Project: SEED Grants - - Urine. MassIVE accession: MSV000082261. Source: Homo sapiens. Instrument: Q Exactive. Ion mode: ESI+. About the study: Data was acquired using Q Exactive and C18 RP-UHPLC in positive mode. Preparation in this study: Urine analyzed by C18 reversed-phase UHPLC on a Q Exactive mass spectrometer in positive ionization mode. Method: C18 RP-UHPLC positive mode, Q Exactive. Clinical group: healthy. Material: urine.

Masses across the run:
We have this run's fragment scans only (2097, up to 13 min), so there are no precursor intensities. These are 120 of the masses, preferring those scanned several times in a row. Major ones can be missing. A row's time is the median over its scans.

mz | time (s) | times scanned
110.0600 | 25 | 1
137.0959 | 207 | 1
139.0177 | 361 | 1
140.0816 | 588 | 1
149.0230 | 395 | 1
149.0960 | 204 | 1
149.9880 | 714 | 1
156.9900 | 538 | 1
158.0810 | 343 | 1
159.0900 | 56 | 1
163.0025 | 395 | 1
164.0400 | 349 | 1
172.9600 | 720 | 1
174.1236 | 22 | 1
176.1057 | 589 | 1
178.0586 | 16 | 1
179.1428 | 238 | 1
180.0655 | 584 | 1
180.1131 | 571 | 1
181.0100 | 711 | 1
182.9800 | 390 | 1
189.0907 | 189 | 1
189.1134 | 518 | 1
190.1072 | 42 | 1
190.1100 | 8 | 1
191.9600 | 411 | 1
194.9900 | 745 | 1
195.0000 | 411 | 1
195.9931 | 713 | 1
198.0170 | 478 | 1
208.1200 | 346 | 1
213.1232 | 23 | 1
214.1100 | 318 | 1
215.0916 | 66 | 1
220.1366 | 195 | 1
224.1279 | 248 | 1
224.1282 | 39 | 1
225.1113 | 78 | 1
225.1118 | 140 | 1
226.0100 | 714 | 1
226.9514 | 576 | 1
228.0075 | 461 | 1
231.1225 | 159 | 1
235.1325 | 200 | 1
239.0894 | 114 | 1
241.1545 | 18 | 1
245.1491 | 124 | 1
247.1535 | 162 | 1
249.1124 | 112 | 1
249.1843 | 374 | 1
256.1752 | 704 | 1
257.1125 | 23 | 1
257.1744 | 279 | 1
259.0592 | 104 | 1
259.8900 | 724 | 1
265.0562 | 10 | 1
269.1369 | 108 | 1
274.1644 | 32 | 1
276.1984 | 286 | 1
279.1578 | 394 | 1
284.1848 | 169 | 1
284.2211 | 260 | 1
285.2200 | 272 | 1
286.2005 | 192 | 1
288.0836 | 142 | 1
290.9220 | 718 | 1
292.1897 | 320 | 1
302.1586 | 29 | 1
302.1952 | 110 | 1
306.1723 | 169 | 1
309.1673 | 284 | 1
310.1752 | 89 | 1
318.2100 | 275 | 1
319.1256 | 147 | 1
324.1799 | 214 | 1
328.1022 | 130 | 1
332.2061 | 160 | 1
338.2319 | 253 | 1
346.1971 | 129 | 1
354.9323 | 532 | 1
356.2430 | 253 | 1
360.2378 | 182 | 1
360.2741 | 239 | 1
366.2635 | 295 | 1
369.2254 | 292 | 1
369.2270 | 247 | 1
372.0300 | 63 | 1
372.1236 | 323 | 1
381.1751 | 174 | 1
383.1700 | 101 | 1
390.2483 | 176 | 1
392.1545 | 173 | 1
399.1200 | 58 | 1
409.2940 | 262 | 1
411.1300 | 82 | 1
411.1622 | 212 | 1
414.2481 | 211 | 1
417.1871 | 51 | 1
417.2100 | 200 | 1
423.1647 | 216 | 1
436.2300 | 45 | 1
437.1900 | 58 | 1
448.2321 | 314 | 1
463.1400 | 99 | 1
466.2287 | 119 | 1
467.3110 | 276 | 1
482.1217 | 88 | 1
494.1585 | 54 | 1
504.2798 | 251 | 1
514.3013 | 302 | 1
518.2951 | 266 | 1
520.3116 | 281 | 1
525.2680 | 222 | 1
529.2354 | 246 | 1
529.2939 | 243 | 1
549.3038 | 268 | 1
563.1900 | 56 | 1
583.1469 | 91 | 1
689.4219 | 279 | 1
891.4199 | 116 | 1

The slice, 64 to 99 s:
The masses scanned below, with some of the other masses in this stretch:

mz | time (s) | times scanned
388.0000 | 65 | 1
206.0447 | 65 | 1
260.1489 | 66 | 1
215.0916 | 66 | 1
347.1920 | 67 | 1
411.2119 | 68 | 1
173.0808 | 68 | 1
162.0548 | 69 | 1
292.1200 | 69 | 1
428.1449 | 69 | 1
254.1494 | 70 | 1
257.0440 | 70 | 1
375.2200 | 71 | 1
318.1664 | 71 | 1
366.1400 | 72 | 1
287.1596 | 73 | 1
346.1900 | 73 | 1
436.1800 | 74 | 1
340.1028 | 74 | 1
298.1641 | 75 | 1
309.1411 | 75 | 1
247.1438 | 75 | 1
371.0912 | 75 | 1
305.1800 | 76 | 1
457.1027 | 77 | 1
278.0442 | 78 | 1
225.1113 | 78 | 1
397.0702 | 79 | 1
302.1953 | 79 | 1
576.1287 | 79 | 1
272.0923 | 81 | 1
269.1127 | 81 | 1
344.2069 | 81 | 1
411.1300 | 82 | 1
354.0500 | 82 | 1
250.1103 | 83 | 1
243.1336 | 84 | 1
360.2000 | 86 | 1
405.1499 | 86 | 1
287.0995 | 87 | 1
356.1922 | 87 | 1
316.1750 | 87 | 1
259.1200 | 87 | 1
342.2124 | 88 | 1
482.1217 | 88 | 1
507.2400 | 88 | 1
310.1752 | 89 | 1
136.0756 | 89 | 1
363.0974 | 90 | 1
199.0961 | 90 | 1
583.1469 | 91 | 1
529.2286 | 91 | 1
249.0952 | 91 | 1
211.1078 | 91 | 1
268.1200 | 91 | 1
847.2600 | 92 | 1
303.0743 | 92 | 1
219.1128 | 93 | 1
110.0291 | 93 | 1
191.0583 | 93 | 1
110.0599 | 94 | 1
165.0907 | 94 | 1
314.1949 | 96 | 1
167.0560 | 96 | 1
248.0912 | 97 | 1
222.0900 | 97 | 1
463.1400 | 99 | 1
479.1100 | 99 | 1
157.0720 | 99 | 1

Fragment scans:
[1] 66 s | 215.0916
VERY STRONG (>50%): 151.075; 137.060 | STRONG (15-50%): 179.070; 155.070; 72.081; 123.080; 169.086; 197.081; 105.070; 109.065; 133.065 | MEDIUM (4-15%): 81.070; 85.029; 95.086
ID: C10H15O5+; most likely C10H14O5 as [M+H]+. No structure assigned. (p = 0.80).
Peak assignments:
  197.081 C10H13O4+ loss of H2O
  179.070 C10H11O3+ loss of 2 H2O
  169.086 C9H13O3+ loss of CH2O2
  155.070 C8H11O3+ loss of C2H4O2
  151.075 C9H11O2+ loss of CH2O2 + H2O
  137.060 C8H9O2+ loss of C2H6O3
  133.065 C9H9O+
  123.080 C8H11O+ loss of C2H4O4
  109.065 C7H9O+
  105.070 C8H9+
  95.086 C7H11+
  85.029 C4H5O2+
  81.070 C6H9+

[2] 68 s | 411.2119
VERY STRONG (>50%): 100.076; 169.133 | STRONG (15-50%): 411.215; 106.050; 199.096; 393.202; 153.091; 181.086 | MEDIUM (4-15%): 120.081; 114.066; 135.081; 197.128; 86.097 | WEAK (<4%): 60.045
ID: Neutral losses: H2O to 393.202. Formula candidates: C20H31N2O7+, score 0.81. The first would be C20H30N2O7 as [M+H]+. Under C20H31N2O7+: fragments: 393.202 C20H29N2O6+, 199.096 C10H15O4+, 197.128 C10H17N2O2+, 181.086 C10H13O3+, 169.133 C9H17N2O+, 153.091 C9H13O2+, 135.081 C9H11O+, 120.081 C8H10N+, 106.050 C3H8NO3+, 100.076 C5H10NO+, 86.097 C5H12N+. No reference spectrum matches.

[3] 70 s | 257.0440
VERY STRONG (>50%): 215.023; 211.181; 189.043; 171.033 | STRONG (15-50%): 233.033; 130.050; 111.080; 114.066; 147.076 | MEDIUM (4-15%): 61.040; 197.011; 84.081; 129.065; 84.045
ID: Small ions: 147.076 C5H11N2O3+, 130.050 C5H8NO3+, 129.065 C5H9N2O2+, 84.045 C4H6NO+. Formula: undetermined. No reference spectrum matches.

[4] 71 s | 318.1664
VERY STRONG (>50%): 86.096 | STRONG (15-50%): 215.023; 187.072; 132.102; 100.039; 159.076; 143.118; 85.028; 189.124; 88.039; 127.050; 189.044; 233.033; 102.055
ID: C13H24N3O6+; most likely C13H23N3O6 as [M+H]+. No structure assigned. This scan alone may not settle the call. (p = 0.78).
Peak assignments:
  189.124 C8H17N2O3+
  187.072 C7H11N2O4+
  159.076 C6H11N2O3+
  143.118 C7H15N2O+
  132.102 C6H14NO2+
  127.050 C5H7N2O2+
  102.055 C4H8NO2+
  100.039 C4H6NO2+
  88.039 C3H6NO2+
  86.096 C5H12N+
  85.028 C4H5O2+

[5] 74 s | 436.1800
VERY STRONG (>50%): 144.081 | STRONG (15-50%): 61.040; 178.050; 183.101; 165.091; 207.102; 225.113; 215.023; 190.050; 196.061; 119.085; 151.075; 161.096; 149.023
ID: Best ion formula, uncertain: C18H30NO11+. This scan alone may not settle the call. (p = 0.80).
Peak assignments:
  225.113 C12H17O4+
  207.102 C12H15O3+
  196.061 C9H10NO4+
  190.050 C10H8NO3+
  183.101 C10H15O3+
  178.050 C9H8NO3+
  165.091 C10H13O2+
  161.096 C11H13O+
  151.075 C9H11O2+
  149.023 C8H5O3+
  119.085 C9H11+

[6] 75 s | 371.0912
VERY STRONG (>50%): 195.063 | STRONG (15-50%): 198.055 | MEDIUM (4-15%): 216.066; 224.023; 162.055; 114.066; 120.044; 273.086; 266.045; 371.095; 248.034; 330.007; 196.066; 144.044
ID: Small ions: 114.066 C4H8N3O+. Formula candidates: C16H15N6O3S+, score 0.17. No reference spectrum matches.

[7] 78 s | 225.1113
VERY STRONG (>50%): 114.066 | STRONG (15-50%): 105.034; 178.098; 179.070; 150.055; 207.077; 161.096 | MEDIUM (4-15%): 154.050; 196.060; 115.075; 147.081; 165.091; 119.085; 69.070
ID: Best ion formula, uncertain: C12H17O4+. The call may need more than this one scan.

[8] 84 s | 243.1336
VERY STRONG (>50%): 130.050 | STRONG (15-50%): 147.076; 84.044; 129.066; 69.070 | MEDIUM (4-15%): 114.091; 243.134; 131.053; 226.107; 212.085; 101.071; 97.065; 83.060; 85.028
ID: C11H19N2O4+; most likely C11H18N2O4 as [M+H]+. No structure assigned. (p = 0.73). Class: Carboxylic acids and derivatives.
Peak assignments:
  243.134 precursor
  226.107 C11H16NO4+ loss of NH3
  147.076 C5H11N2O3+ loss of C6H8O
  130.050 C5H8NO3+
  129.066 C5H9N2O2+
  114.091 C6H12NO+
  101.071 C4H9N2O+
  97.065 C6H9O+
  85.028 C4H5O2+
  84.044 C4H6NO+
  83.060 C4H7N2+
  69.070 C5H9+

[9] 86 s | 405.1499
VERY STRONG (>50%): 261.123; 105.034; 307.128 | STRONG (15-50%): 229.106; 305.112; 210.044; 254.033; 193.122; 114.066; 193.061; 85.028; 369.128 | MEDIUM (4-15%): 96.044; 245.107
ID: Neutral losses: 2 H2O to 369.128. Small ions: 114.066 C4H8N3O+, 96.044 C5H6NO+, 85.028 C4H5O2+. Formula: undetermined. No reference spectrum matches.

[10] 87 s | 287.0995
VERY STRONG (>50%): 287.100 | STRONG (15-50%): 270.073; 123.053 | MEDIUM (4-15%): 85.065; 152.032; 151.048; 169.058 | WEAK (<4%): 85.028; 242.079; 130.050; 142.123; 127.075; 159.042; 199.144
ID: C13H16N2O4, seen as [M+Na]+; assigned to Phenylacetylglutamine, NC(=O)CCC(NC(=O)Cc1ccccc1)C(=O)O. (p = 0.91). Class: Carboxylic acids and derivatives.
Chance of each structure for C13H16N2O4 [M+Na]+:
  Phenylacetylglutamine, NC(=O)CCC(NC(=O)Cc1ccccc1)C(=O)O 0.91
  not listed 0.09
Peak assignments:
  287.100 precursor
  270.073 C13H13NNaO4+ loss of NH3
  242.079 C12H13NNaO3+ loss of CH3NO
  169.058 C5H10N2NaO3+
  159.042 C8H8NaO2+
  152.032 C5H7NNaO3+
  151.048 C5H8N2NaO2+
  130.050 C5H8NO3+ from *C(CCC(N)=O)C(=O)O
  127.075 C7H11O2+
  123.053 C4H8N2NaO+
  85.065 C5H9O+
  85.028 C4H5O2+

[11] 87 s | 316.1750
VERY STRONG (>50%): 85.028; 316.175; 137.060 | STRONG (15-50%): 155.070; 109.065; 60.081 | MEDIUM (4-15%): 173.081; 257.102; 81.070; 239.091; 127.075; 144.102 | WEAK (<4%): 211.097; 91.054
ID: [M+H]+ of CAR 8:2;O2, C15H25NO6 (rule-based lipid annotation).
Peak assignments:
  316.175 precursor
  257.102 C12H17O6+ loss of C3H9N
  239.091 C12H15O5+
  173.081 C8H13O4+
  155.070 C8H11O3+
  144.102 C7H14NO2+
  137.060 C8H9O2+
  127.075 C7H11O2+
  109.065 C7H9O+
  85.028 C4H5O2+
  81.070 C6H9+
  60.081 C3H10N+

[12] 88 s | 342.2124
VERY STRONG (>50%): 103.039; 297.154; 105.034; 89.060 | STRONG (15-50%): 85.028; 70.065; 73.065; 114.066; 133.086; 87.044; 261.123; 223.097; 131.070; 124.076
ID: Best ion formula, uncertain: C14H32NO8+. This scan alone may not settle the call. (p = 0.89).
Peak assignments:
  297.154 C12H25O8+ loss of C2H7N
  133.086 C6H13O3+
  131.070 C6H11O3+
  105.034 C7H5O+
  103.039 C4H7O3+
  89.060 C4H9O2+
  87.044 C4H7O2+
  85.028 C4H5O2+
  73.065 C4H9O+

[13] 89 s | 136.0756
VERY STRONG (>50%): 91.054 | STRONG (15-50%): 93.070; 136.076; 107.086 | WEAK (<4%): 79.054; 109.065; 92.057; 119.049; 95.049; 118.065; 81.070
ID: The ion is C8H10NO+. (p = 1.00).
Peak assignments:
  136.076 precursor
  93.070 C7H9+ loss of HNCO
  91.054 C7H7+ loss of CH3NO

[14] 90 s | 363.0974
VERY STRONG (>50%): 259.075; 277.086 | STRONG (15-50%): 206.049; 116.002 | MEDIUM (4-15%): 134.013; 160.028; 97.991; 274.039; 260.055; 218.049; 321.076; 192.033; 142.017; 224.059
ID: Likely calcium adduct ion: CaC14H19N4O5+. (p = 0.53)

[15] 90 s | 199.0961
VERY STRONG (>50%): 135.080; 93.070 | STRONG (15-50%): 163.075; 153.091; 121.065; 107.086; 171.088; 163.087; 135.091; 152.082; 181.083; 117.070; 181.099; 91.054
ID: C10H15O4+; most likely C10H14O4 as [M+H]+. No structure assigned. (p = 0.80).
Peak assignments:
  163.075 C10H11O2+ loss of 2 H2O
  153.091 C9H13O2+ loss of CH2O2
  135.080 C9H11O+ loss of CH2O2 + H2O
  121.065 C8H9O+ loss of C2H6O3
  117.070 C9H9+
  107.086 C8H11+ loss of C2H4O4
  93.070 C7H9+
  91.054 C7H7+

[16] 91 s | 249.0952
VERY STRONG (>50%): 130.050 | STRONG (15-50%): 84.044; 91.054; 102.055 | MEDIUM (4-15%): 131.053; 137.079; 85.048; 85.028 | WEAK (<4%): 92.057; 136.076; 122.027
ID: Best ion formula, uncertain: C13H14NO4+. The selected precursor is its M+1 isotope peak. (p = 0.58)

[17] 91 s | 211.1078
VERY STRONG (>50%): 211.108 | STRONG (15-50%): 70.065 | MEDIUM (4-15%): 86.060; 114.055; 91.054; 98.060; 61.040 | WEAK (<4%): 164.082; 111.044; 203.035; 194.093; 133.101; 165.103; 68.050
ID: The ion is C10H15N2O3+. (p = 1.00). Class: Carboxylic acids and derivatives.
Chance of each structure for C10H14N2O3 [M+H]+:
  Cyclic-Pro-hyp, O=C1C2CC(O)CN2C(=O)C2CCCN12 0.28
  Pelopurin A, O=C1C2CCCN2C(=O)C2(O)CCCN12 0.04
  O=C1C2C(O)CCN2C(=O)C2CCCN12 (in silico) 0.04
  not listed 0.64
Peak assignments:
  211.108 precursor
  114.055 C5H8NO2+ loss of C5H7NO
  111.044 C6H7O2+
  98.060 C5H8NO+
  91.054 C7H7+
  86.060 C4H8NO+
  70.065 C4H8N+

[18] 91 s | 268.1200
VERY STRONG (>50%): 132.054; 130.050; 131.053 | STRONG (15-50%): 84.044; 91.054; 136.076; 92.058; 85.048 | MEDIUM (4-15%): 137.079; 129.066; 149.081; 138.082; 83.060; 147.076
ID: Small ions: 136.076 C8H10NO+, 130.050 C5H8NO3+, 91.054 C7H7+, 84.044 C4H6NO+, 83.060 C4H7N2+. Commonly read as 136.076 (tyrosine immonium), 91.054 (benzyl or tropylium), 84.044 (glutamate or glutamine fragment), though other structures fit. Formula: undetermined. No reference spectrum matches.

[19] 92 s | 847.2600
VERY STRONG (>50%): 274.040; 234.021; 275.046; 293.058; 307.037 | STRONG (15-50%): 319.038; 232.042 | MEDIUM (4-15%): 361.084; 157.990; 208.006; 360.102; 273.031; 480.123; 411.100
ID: [2M+Na]+ of C15H20N6O8; a weak lead is N6-Threonylcarbamoyladenosine, CC(O)C(NC(=O)Nc1ncnc2c1ncn2C1OC(CO)C(O)C1O)C(=O)O or something close to it. This ion alone may not settle the call. (p = 0.50)

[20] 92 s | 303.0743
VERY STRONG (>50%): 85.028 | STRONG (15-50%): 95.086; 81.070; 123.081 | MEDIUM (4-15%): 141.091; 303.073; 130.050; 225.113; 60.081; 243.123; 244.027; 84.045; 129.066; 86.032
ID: Small ions: 141.091 C8H13O2+, 130.050 C5H8NO3+, 129.066 C5H9N2O2+, 123.081 C8H11O+, 95.086 C7H11+, 85.028 C4H5O2+, 84.045 C4H6NO+, 81.070 C6H9+, 60.081 C3H10N+. Commonly read as 85.028 (the acylcarnitine marker), though other structures fit. Formula: undetermined. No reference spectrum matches.

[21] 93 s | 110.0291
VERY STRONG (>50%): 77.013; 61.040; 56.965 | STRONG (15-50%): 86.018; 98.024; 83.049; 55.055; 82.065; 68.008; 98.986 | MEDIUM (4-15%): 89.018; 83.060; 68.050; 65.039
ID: Formula: undetermined. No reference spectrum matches.

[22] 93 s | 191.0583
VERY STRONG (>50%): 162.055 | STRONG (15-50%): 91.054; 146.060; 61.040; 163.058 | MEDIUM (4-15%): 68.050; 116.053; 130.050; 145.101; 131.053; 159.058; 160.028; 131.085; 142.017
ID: Small ions: 68.050 C4H6N+. Formula: undetermined. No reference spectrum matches.

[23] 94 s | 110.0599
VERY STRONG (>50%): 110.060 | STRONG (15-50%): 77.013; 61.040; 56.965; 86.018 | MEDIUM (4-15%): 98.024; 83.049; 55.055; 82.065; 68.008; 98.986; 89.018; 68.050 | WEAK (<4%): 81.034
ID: Best ion formula, uncertain: C6H8NO+.

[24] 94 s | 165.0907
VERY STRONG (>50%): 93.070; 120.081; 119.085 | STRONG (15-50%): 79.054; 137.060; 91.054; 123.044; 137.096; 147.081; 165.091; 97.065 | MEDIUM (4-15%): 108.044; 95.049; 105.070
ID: Neutral losses: CO to 137.096, C2H4 to 137.060, C3H6 to 123.044, CH2O2 to 119.085. Small ions: 137.096 C9H13O+, 123.044 C7H7O2+, 120.081 C8H10N+, 119.085 C9H11+, 108.044 C6H6NO+, 105.070 C8H9+, 97.065 C6H9O+, 95.049 C6H7O+, 93.070 C7H9+, 91.054 C7H7+, 79.054 C6H7+. Commonly read as 120.081 (phenylalanine immonium), 91.054 (benzyl or tropylium), though other structures fit. Formula: undetermined. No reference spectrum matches.

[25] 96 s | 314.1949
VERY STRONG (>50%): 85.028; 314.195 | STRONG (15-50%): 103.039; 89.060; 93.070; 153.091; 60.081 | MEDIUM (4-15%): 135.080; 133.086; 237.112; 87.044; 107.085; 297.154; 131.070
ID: Fragments are those of a acylcarnitine. Mass fits CAR 9:2;O, C16H27NO5, as [M+H]+. The places of the oxygens and of any double bond are not determined.
Peak assignments:
  314.195 precursor
  237.112 C13H17O4+
  153.091 C9H13O2+
  135.080 C9H11O+
  133.086 C6H13O3+
  131.070 C6H11O3+
  107.085 C8H11+
  103.039 C4H7O3+
  93.070 C7H9+
  89.060 C4H9O2+
  87.044 C4H7O2+
  85.028 C4H5O2+
  60.081 C3H10N+

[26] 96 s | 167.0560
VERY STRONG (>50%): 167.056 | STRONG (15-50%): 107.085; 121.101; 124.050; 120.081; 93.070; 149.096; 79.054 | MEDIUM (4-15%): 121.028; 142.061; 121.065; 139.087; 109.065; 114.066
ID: C6H7N4O2+; most likely C6H6N4O2 as [M+H]+. No structure assigned.

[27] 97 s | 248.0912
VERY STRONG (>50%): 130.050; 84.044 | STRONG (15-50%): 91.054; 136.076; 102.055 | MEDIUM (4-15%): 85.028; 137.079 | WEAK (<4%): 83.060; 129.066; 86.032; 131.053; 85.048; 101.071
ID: [M+H-H2O]+ of C13H15NO5; a weak lead is N-Phenylacetylglutamic acid, O=C(O)CCC(NC(=O)Cc1ccccc1)C(=O)O or something close to it. (p = 0.63). Class: Carboxylic acids and derivatives.
Chance of each structure for C13H15NO5 [M+H-H2O]+:
  N-Phenylacetylglutamic acid, O=C(O)CCC(NC(=O)Cc1ccccc1)C(=O)O 0.45
  not listed 0.55
Peak assignments:
  136.076 C8H10NO+
  130.050 C5H8NO3+
  102.055 C4H8NO2+
  91.054 C7H7+
  85.028 C4H5O2+
  84.044 C4H6NO+

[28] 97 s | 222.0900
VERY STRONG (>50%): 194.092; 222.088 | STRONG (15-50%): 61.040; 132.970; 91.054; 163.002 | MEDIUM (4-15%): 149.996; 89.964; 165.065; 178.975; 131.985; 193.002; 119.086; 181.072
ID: Small ions: 119.086 C9H11+, 91.054 C7H7+. Commonly read as 91.054 (benzyl or tropylium), though other structures fit. Formula: undetermined. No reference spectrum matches.

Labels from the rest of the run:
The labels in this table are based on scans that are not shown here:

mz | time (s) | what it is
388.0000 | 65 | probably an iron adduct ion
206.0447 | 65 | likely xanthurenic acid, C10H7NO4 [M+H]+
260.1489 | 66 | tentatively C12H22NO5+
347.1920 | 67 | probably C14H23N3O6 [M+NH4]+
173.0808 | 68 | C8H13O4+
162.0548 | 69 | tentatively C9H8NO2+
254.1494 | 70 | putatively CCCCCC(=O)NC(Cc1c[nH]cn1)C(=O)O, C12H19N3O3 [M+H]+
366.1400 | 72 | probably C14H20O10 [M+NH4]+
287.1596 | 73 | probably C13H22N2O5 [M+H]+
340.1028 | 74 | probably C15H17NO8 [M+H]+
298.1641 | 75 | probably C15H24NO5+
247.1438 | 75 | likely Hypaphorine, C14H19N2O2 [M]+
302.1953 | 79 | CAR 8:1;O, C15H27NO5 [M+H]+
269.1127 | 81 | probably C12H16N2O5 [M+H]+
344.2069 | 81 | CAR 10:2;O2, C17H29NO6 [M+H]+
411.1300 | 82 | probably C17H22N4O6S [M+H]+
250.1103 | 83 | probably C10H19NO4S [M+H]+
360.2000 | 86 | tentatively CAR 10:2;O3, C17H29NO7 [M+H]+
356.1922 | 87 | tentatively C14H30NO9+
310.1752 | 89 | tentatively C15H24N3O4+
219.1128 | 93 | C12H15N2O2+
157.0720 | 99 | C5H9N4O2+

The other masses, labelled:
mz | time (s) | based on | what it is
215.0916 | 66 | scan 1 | probably C10H14O5 [M+H]+
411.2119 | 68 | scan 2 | unknown
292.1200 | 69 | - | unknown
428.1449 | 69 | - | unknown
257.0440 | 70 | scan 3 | unknown
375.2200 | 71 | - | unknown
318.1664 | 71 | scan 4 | probably C13H23N3O6 [M+H]+
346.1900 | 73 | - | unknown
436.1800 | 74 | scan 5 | tentatively C18H30NO11+
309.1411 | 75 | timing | probably [M+Na]+ of the molecule that gives 287.1596 (C13H22N2O5)
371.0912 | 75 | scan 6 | unknown
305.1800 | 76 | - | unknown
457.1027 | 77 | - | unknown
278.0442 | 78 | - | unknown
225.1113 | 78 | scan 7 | tentatively C12H17O4+
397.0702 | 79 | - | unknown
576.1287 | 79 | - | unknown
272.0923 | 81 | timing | probably [M+Na]+ of the molecule that gives 250.1103 (C10H19NO4S)
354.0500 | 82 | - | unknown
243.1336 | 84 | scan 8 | probably C11H18N2O4 [M+H]+
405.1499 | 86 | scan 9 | unknown
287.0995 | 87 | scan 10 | Phenylacetylglutamine, C13H16N2O4 [M+Na]+
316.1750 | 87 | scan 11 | CAR 8:2;O2, C15H25NO6 [M+H]+
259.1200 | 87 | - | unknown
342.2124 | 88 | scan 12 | tentatively C14H32NO8+
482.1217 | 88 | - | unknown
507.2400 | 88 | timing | probably [2M+Na]+ of the molecule that gives 243.1336 (C11H18N2O4)
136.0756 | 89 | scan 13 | C8H10NO+
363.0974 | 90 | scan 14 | probably a calcium adduct ion
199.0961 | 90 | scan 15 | probably C10H14O4 [M+H]+
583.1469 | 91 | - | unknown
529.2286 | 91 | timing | probably [2M+H]+ of the molecule that gives 287.0995 (Phenylacetylglutamine)
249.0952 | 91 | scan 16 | perhaps an isotope peak of C13H14NO4+
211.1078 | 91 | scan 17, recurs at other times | C10H15N2O3+ (perhaps background, or a peak's tail)
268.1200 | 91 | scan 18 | unknown
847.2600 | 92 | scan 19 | tentatively N6-Threonylcarbamoyladenosine or an isomer, C15H20N6O8 [2M+Na]+
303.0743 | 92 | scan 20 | unknown
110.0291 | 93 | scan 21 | unknown
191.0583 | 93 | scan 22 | unknown
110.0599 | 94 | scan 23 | tentatively C6H8NO+
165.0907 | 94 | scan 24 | unknown
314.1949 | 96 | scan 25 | CAR 9:2;O, C16H27NO5 [M+H]+
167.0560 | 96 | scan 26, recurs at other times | probably C6H6N4O2 [M+H]+ (perhaps background, or a peak's tail)
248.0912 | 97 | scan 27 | tentatively N-Phenylacetylglutamic acid or an isomer, C13H15NO5 [M+H-H2O]+
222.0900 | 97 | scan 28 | unknown
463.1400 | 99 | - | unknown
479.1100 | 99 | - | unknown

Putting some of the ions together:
- At 73 s, 2 masses probably come from one molecule, C13H22N2O5: 287.1596 [M+H]+ and 309.1411 [M+Na]+.
- At 83 s, 2 masses probably come from one molecule, C10H19NO4S: 250.1103 [M+H]+ and 272.0923 [M+Na]+.
- At 84 s, 2 masses probably come from one molecule, C11H18N2O4: 243.1336 [M+H]+ and 507.2400 [2M+Na]+.
- At 87 s, 2 masses probably come from one molecule, Phenylacetylglutamine (C13H16N2O4): 287.0995 [M+Na]+ and 529.2286 [2M+H]+.